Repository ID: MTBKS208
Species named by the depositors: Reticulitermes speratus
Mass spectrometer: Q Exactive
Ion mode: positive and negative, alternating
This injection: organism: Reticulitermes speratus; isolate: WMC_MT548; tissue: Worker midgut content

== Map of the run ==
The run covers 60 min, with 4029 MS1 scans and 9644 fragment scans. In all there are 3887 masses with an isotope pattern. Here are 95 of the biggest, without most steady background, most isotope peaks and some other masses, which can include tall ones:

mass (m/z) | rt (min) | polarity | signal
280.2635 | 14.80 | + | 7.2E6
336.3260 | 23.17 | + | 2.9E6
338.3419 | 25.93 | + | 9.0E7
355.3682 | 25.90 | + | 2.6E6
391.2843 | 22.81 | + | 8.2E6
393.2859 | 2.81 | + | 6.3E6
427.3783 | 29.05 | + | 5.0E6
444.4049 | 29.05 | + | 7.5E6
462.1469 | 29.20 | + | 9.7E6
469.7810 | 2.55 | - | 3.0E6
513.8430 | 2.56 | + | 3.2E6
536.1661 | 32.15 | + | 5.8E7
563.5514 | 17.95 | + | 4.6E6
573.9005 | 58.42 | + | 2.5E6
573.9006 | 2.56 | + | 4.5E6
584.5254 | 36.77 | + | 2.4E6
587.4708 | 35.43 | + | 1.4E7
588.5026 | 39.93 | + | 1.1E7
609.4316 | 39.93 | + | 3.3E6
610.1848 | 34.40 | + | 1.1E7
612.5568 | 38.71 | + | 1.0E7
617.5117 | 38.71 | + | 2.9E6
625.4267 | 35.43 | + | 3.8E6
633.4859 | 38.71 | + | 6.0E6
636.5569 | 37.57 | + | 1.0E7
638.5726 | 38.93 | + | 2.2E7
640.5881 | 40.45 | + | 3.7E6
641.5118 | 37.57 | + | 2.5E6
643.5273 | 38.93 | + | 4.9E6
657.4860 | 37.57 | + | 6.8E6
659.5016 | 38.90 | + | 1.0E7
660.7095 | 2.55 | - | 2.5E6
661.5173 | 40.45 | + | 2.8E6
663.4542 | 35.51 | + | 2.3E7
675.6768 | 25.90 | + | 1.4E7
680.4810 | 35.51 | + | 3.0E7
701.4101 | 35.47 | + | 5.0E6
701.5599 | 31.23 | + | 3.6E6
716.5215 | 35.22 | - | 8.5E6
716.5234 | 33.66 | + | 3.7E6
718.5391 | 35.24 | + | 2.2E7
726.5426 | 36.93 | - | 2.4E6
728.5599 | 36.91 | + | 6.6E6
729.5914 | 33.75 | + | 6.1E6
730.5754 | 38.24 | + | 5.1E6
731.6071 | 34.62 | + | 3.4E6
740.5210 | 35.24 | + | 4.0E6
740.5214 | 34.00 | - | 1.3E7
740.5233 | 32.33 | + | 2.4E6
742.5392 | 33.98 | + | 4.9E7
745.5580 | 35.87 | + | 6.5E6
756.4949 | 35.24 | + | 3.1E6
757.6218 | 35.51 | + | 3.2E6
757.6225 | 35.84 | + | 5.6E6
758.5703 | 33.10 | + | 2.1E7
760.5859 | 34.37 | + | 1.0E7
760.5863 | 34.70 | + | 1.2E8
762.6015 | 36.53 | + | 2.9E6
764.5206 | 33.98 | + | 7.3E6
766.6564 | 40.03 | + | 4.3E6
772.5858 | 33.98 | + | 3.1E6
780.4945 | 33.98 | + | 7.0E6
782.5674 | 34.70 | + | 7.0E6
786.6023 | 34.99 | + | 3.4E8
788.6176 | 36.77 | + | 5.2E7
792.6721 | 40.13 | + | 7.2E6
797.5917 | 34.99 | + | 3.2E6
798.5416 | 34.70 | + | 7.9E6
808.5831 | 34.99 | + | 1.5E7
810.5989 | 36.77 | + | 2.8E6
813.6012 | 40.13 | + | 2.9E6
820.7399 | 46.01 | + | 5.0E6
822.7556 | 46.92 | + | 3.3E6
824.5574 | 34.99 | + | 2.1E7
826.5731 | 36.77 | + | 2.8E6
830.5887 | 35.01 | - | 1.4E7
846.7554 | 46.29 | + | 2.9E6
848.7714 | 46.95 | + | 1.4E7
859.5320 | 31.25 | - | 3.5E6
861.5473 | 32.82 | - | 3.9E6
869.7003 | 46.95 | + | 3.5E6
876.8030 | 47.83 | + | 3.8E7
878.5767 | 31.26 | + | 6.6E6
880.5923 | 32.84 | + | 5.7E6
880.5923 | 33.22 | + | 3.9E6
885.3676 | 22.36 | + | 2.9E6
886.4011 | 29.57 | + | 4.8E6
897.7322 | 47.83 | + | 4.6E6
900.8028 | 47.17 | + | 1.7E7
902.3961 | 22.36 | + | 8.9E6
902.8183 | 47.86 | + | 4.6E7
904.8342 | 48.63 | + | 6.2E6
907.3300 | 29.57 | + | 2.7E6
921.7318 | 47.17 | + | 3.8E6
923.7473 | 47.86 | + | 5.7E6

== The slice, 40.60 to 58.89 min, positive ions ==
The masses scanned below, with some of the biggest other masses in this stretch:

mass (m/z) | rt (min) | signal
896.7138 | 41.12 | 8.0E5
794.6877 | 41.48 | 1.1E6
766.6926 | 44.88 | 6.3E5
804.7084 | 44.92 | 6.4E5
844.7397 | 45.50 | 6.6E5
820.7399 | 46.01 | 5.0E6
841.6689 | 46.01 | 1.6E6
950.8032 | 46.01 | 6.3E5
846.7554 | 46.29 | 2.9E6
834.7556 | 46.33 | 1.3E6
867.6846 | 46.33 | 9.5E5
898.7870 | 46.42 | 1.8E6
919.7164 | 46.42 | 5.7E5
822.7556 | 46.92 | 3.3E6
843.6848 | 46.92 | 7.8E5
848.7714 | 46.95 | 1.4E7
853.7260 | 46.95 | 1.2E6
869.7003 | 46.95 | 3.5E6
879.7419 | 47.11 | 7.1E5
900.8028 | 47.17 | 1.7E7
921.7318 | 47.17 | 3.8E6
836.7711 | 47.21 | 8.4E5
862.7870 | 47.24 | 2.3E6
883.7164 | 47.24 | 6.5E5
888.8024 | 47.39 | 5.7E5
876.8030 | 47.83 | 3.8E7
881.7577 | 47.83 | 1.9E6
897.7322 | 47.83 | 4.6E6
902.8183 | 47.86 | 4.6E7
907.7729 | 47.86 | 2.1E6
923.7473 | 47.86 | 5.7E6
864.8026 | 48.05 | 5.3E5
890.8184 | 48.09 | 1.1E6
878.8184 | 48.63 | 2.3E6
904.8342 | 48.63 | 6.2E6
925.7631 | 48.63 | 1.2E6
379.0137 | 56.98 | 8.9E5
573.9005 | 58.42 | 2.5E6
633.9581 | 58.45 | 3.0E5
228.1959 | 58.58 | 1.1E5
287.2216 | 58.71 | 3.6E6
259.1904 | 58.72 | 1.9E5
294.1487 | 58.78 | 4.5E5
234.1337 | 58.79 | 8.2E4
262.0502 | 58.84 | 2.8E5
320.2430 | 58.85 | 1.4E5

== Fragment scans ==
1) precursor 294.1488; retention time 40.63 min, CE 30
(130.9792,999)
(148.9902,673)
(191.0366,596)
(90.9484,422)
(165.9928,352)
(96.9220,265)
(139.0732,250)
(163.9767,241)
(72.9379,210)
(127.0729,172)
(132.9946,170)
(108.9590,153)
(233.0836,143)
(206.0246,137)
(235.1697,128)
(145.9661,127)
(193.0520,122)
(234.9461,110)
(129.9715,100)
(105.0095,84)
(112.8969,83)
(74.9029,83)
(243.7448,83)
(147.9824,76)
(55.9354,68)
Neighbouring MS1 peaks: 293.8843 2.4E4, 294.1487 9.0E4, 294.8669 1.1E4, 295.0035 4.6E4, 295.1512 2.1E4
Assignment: Likely iron adduct ion: FeC12H30O4+.

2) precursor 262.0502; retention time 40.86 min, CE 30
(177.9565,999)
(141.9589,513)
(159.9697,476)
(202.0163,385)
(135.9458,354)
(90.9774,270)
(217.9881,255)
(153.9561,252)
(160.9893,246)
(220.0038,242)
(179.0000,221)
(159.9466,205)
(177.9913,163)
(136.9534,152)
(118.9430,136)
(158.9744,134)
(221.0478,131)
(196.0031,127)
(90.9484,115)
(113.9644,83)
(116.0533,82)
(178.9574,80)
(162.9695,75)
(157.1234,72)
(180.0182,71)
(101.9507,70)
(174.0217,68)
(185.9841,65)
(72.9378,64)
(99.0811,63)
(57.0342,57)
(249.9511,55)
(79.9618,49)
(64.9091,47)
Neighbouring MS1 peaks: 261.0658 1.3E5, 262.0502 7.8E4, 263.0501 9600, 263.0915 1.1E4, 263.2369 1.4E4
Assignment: Likely inorganic or metal-containing ion.

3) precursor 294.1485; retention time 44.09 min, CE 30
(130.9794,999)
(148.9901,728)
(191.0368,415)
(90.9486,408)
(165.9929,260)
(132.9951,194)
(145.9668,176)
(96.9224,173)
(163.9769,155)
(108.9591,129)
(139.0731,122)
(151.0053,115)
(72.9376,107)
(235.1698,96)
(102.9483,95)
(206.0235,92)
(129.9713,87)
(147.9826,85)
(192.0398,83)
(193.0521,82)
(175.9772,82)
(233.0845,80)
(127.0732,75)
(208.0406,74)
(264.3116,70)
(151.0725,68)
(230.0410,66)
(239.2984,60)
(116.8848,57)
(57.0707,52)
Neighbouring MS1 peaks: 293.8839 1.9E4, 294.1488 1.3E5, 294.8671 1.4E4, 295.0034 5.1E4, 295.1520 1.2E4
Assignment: Likely iron adduct ion: FeC12H30O4+.

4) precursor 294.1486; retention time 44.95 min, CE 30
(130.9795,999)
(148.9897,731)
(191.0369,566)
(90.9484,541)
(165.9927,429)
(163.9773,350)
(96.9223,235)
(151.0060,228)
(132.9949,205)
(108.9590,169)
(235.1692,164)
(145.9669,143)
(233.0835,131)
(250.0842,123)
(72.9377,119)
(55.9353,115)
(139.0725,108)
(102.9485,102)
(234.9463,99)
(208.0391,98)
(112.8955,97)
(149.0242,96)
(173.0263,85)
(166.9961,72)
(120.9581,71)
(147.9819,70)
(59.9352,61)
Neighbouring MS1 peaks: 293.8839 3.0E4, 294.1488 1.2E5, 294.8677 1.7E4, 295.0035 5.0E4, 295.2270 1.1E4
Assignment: Likely iron adduct ion: FeC12H30O4+.

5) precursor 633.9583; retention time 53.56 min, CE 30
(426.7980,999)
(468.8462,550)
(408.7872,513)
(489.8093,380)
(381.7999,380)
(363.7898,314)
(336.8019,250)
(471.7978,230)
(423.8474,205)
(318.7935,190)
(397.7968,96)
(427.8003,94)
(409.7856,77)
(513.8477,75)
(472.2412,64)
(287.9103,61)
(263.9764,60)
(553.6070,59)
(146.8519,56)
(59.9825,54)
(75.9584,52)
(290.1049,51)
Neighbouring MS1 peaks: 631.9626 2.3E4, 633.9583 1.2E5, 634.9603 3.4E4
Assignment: Likely inorganic or metal-containing ion.

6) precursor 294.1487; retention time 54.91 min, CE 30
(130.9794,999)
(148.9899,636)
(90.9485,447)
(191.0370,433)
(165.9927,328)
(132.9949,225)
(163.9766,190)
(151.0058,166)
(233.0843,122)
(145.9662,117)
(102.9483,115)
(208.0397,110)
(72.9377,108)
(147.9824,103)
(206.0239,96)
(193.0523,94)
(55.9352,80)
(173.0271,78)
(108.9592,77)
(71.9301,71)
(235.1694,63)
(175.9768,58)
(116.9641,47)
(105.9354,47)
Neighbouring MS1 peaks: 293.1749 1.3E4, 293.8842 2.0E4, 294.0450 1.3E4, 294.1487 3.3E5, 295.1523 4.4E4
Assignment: Likely iron adduct ion: FeC12H30O4+.

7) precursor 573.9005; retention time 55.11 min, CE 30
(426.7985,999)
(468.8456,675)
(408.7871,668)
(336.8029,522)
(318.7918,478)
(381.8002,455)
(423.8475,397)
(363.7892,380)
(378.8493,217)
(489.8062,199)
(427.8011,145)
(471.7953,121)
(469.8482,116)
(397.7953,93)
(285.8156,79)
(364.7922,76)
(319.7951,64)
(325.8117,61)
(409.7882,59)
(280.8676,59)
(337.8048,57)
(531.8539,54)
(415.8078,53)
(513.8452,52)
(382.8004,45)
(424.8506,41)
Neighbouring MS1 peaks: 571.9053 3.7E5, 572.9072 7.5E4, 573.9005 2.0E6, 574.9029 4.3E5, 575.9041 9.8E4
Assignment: Likely inorganic or metal-containing ion.

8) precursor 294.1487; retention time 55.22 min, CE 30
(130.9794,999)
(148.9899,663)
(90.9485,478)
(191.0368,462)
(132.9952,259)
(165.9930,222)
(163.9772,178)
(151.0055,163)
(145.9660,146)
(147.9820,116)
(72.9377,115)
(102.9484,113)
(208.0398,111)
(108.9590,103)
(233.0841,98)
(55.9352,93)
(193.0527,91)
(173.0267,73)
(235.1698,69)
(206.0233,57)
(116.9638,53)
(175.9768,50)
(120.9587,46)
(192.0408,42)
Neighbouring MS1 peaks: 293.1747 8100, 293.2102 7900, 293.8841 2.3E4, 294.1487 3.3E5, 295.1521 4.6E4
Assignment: Likely iron adduct ion: FeC12H30O4+.

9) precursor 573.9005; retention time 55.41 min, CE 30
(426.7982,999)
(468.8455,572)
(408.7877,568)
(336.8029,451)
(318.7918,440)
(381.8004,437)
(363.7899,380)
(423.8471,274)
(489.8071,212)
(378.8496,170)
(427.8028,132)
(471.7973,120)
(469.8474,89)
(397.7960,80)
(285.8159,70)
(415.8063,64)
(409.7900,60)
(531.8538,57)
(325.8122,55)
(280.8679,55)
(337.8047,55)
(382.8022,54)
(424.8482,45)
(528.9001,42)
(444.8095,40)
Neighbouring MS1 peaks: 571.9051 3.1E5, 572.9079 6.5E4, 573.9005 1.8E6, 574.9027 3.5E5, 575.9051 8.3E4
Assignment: Likely inorganic or metal-containing ion.

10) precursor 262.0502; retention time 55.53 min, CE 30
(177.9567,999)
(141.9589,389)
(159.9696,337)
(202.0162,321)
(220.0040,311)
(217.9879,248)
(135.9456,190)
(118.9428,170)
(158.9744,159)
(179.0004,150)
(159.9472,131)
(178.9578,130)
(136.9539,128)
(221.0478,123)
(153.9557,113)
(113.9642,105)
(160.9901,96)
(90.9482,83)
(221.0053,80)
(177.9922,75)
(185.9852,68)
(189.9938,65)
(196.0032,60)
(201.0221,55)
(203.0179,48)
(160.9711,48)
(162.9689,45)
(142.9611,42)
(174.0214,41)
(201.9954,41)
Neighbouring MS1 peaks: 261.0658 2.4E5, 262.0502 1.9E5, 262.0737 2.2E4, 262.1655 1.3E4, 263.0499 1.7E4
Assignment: Likely inorganic or metal-containing ion.

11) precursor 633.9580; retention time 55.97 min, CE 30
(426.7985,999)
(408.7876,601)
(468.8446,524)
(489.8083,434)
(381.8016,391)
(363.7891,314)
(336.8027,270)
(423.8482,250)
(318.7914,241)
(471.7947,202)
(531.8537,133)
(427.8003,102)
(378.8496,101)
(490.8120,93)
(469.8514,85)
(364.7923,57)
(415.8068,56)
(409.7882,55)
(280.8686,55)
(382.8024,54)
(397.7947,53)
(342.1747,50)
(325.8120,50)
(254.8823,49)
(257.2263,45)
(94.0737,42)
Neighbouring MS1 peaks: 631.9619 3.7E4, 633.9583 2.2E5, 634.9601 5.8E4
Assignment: Likely inorganic or metal-containing ion.

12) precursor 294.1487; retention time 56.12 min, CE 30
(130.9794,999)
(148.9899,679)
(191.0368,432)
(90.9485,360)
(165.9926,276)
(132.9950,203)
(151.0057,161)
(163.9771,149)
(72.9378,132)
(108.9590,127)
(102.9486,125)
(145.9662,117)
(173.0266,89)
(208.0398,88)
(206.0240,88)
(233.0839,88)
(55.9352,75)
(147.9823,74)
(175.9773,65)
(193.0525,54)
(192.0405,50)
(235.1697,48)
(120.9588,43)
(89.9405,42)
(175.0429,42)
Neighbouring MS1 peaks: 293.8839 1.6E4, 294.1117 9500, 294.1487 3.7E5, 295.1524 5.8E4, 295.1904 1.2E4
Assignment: Likely iron adduct ion: FeC12H30O4+.

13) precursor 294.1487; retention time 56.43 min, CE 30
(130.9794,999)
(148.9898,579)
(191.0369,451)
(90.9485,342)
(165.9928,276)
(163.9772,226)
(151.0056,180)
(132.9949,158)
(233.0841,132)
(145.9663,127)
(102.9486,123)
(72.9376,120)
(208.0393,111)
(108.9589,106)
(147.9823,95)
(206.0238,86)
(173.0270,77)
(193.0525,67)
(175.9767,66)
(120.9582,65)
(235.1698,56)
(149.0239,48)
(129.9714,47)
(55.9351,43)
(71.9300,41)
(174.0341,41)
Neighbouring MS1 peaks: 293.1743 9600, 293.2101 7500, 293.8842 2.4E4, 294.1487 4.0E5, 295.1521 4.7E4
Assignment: Likely iron adduct ion: FeC12H30O4+.

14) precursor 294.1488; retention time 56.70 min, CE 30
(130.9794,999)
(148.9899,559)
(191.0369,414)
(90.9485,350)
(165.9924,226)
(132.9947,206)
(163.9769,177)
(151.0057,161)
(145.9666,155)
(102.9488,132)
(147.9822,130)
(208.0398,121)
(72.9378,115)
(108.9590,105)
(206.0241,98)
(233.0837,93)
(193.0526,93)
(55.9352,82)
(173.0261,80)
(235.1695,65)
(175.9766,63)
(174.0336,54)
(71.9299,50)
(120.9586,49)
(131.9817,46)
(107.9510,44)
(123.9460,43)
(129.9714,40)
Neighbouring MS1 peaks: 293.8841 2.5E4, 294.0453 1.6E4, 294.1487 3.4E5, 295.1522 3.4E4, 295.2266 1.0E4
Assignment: Likely iron adduct ion: FeC12H30O4+.

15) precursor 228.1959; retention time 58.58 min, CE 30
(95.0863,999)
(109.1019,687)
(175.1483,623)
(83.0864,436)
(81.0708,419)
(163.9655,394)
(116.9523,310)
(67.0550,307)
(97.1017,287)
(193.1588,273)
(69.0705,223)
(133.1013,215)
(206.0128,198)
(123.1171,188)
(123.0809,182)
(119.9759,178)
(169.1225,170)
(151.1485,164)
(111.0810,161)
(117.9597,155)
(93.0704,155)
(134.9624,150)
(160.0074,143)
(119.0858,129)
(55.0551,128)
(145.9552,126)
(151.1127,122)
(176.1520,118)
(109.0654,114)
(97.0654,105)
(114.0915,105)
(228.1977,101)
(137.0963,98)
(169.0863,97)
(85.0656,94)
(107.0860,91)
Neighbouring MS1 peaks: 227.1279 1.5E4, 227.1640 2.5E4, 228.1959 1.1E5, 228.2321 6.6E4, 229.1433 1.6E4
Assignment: Ion C13H26NO2+, likely [M+H]+ of C13H25NO2; structure open.
Peak formulas, by exact mass: 55.0551 C4H7+; 67.0550 C5H7+; 69.0705 C5H9+; 81.0708 C6H9+; 83.0864 C6H11+; 85.0656 C5H9O+; 93.0704 C7H9+; 95.0863 C7H11+; 97.0654 C6H9O+; 97.1017 C7H13+; 107.0860 C8H11+; 109.0654 C7H9O+; 109.1019 C8H13+; 111.0810 C7H11O+; 114.0915 C6H12NO+; 119.0858 C9H11+; 123.0809 C8H11O+; 123.1171 C9H15+; 133.1013 C10H13+; 151.1127 C10H15O+; 151.1485 C11H19+ (C2H7NO2 lost); 169.1225 C10H17O2+ (C3H9N lost); 175.1483 C13H19+ (2 H2O + NH3 lost); 193.1588 C13H21O+ (H2O + NH3 lost); 228.1977 precursor

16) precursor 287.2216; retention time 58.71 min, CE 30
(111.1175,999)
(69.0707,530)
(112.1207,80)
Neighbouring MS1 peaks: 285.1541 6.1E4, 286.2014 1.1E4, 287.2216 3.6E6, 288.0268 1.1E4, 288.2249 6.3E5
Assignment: [M+H]+ of 2,2,4-Trimethyl-1,3-pentadienol diisobutyrate (C16H30O4); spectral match. CC(C)C(=O)OCC(C)(C)C(OC(=O)C(C)C)C(C)C. Belongs to Organic acids and derivatives > Carboxylic acids and derivatives.
Peak formulas, by exact mass: 69.0707 C5H9+; 111.1175 C8H15+

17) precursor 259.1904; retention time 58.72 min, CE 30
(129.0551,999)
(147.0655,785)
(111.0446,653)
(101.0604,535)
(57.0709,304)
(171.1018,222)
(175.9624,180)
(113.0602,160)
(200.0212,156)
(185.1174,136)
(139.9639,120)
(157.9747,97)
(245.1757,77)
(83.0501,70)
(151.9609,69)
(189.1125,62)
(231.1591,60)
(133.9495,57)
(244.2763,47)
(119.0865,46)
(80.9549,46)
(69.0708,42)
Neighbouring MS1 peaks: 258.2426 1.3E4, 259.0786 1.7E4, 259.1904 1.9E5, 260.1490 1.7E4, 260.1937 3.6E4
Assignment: Ion C14H27O4+, likely [M+H]+ of C14H26O4; structure open. Class: Fatty Acyls.
Peak formulas, by exact mass: 57.0709 C4H9+; 69.0708 C5H9+; 83.0501 C5H7O+; 101.0604 C5H9O2+; 111.0446 C6H7O2+; 113.0602 C6H9O2+; 119.0865 C9H11+; 129.0551 C6H9O3+; 147.0655 C6H11O4+; 171.1018 C9H15O3+ (C5H12O lost); 185.1174 C10H17O3+ (C4H10O lost); 189.1125 C9H17O4+ (C5H10 lost); 231.1591 C12H23O4+ (C2H4 lost); 245.1757 C13H25O4+ (CH2 lost)
Structure candidates for C14H26O4 [M+H]+, most likely first: Diisobutyl adipate, CC(C)COC(=O)CCCCC(=O)OCC(C)C (49%); dibutyladipate, CCCCOC(=O)CCCCC(=O)OCCCC (13%); something else (38%)

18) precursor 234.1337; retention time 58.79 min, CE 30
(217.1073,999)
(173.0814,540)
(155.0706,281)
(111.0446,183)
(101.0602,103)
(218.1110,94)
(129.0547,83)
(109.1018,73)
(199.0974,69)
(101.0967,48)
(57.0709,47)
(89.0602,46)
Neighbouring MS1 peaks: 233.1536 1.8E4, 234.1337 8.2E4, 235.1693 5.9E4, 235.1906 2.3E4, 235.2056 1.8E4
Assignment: Ion formula C10H20NO5+; adduct and structure open.
Peak formulas, by exact mass: 57.0709 C4H9+; 89.0602 C4H9O2+; 101.0602 C5H9O2+; 101.0967 C6H13O+; 109.1018 C8H13+; 111.0446 C6H7O2+; 129.0547 C6H9O3+; 155.0706 C8H11O3+; 173.0814 C8H13O4+ (C2H7NO lost); 199.0974 C10H15O4+ (H2O + NH3 lost); 217.1073 C10H17O5+ (NH3 lost)

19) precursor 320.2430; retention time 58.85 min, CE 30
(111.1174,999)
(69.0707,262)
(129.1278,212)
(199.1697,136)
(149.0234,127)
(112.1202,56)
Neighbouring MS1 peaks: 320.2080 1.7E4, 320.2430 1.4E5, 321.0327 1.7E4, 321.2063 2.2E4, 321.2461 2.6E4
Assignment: Ion C16H34NO5+, likely [M+NH4]+ of C16H30O5; structure open.
Peak formulas, by exact mass: 69.0707 C5H9+; 111.1174 C8H15+; 129.1278 C8H17O+; 199.1697 C12H23O2+

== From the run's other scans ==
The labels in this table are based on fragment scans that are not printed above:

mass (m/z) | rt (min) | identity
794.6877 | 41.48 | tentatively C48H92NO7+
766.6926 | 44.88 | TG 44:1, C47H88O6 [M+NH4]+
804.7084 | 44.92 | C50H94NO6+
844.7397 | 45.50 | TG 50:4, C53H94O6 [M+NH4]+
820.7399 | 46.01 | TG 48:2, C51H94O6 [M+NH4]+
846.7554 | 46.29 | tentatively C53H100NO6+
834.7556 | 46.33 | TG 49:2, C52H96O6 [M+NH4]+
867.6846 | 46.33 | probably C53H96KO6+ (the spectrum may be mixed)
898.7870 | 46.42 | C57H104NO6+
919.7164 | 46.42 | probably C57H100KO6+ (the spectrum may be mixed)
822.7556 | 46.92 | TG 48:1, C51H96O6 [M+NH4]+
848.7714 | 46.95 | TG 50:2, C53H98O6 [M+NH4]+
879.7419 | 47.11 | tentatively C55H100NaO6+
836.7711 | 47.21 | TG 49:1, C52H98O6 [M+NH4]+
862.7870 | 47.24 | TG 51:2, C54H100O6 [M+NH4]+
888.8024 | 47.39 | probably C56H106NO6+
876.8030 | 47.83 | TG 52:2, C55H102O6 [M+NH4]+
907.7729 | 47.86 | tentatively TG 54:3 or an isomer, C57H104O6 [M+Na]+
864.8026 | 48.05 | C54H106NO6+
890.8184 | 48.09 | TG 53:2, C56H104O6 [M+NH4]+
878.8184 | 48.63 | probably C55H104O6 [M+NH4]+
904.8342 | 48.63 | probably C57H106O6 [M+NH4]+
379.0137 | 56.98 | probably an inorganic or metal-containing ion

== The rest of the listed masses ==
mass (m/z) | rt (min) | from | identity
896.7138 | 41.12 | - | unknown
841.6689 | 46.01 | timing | probably [M+K]+ of the molecule that gives 820.7399 (TG 48:2)
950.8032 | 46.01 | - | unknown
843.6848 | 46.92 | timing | probably [M+K]+ of the molecule that gives 822.7556 (TG 48:1)
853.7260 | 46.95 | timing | probably [M+Na]+ of the molecule that gives 848.7714 (TG 50:2)
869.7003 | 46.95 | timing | probably [M+K]+ of the molecule that gives 848.7714 (TG 50:2)
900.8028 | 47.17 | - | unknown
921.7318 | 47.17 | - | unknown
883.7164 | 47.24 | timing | probably [M+K]+ of the molecule that gives 862.7870 (TG 51:2)
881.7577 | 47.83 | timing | probably [M+Na]+ of the molecule that gives 876.8030 (TG 52:2)
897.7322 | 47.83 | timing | probably [M+K]+ of the molecule that gives 876.8030 (TG 52:2)
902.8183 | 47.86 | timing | probably [M+NH4]+ of the molecule that gives 907.7729 (tentatively TG 54:3 or an isomer)
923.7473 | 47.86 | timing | probably [M+K]+ of the molecule that gives 907.7729 (tentatively TG 54:3 or an isomer)
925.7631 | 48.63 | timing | probably [M+K]+ of the molecule that gives 904.8342 (C57H106O6)
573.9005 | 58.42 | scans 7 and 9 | probably an inorganic or metal-containing ion
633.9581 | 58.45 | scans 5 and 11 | probably an inorganic or metal-containing ion
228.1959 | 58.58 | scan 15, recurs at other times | probably C13H25NO2 [M+H]+ (perhaps background, or a peak's tail)
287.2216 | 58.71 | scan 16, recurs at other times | putatively 2,2,4-Trimethyl-1,3-pentadienol diisobutyrate, C16H30O4 [M+H]+, usually a lab contaminant (perhaps background, or a peak's tail)
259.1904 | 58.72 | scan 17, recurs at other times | probably C14H26O4 [M+H]+ (perhaps background, or a peak's tail)
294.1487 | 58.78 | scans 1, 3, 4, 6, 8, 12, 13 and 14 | probably an iron adduct ion
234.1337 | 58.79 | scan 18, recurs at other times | C10H20NO5+ (perhaps background, or a peak's tail)
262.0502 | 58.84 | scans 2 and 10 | probably an inorganic or metal-containing ion
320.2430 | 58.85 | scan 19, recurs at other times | probably C16H30O5 [M+NH4]+ (perhaps background, or a peak's tail)

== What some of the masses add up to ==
- At 46.01 min, 2 masses probably come from one molecule, TG 48:2 (C51H94O6): 820.7399 [M+NH4]+ and 841.6689 [M+K]+.
- At 46.92 min, 2 masses probably come from one molecule, TG 48:1 (C51H96O6): 822.7556 [M+NH4]+ and 843.6848 [M+K]+.
- At 46.95 min, 3 masses probably come from one molecule, TG 50:2 (C53H98O6): 848.7714 [M+NH4]+, 853.7260 [M+Na]+ and 869.7003 [M+K]+.
- At 47.24 min, 2 masses probably come from one molecule, TG 51:2 (C54H100O6): 862.7870 [M+NH4]+ and 883.7164 [M+K]+.
- At 47.83 min, 3 masses probably come from one molecule, TG 52:2 (C55H102O6): 876.8030 [M+NH4]+, 881.7577 [M+Na]+ and 897.7322 [M+K]+.
- At 47.86 min, 3 masses probably come from one molecule, tentatively TG 54:3 or an isomer (C57H104O6): 907.7729 [M+Na]+, 902.8183 [M+NH4]+ and 923.7473 [M+K]+.
- At 48.63 min, 2 masses probably come from one molecule, C57H106O6: 904.8342 [M+NH4]+ and 925.7631 [M+K]+.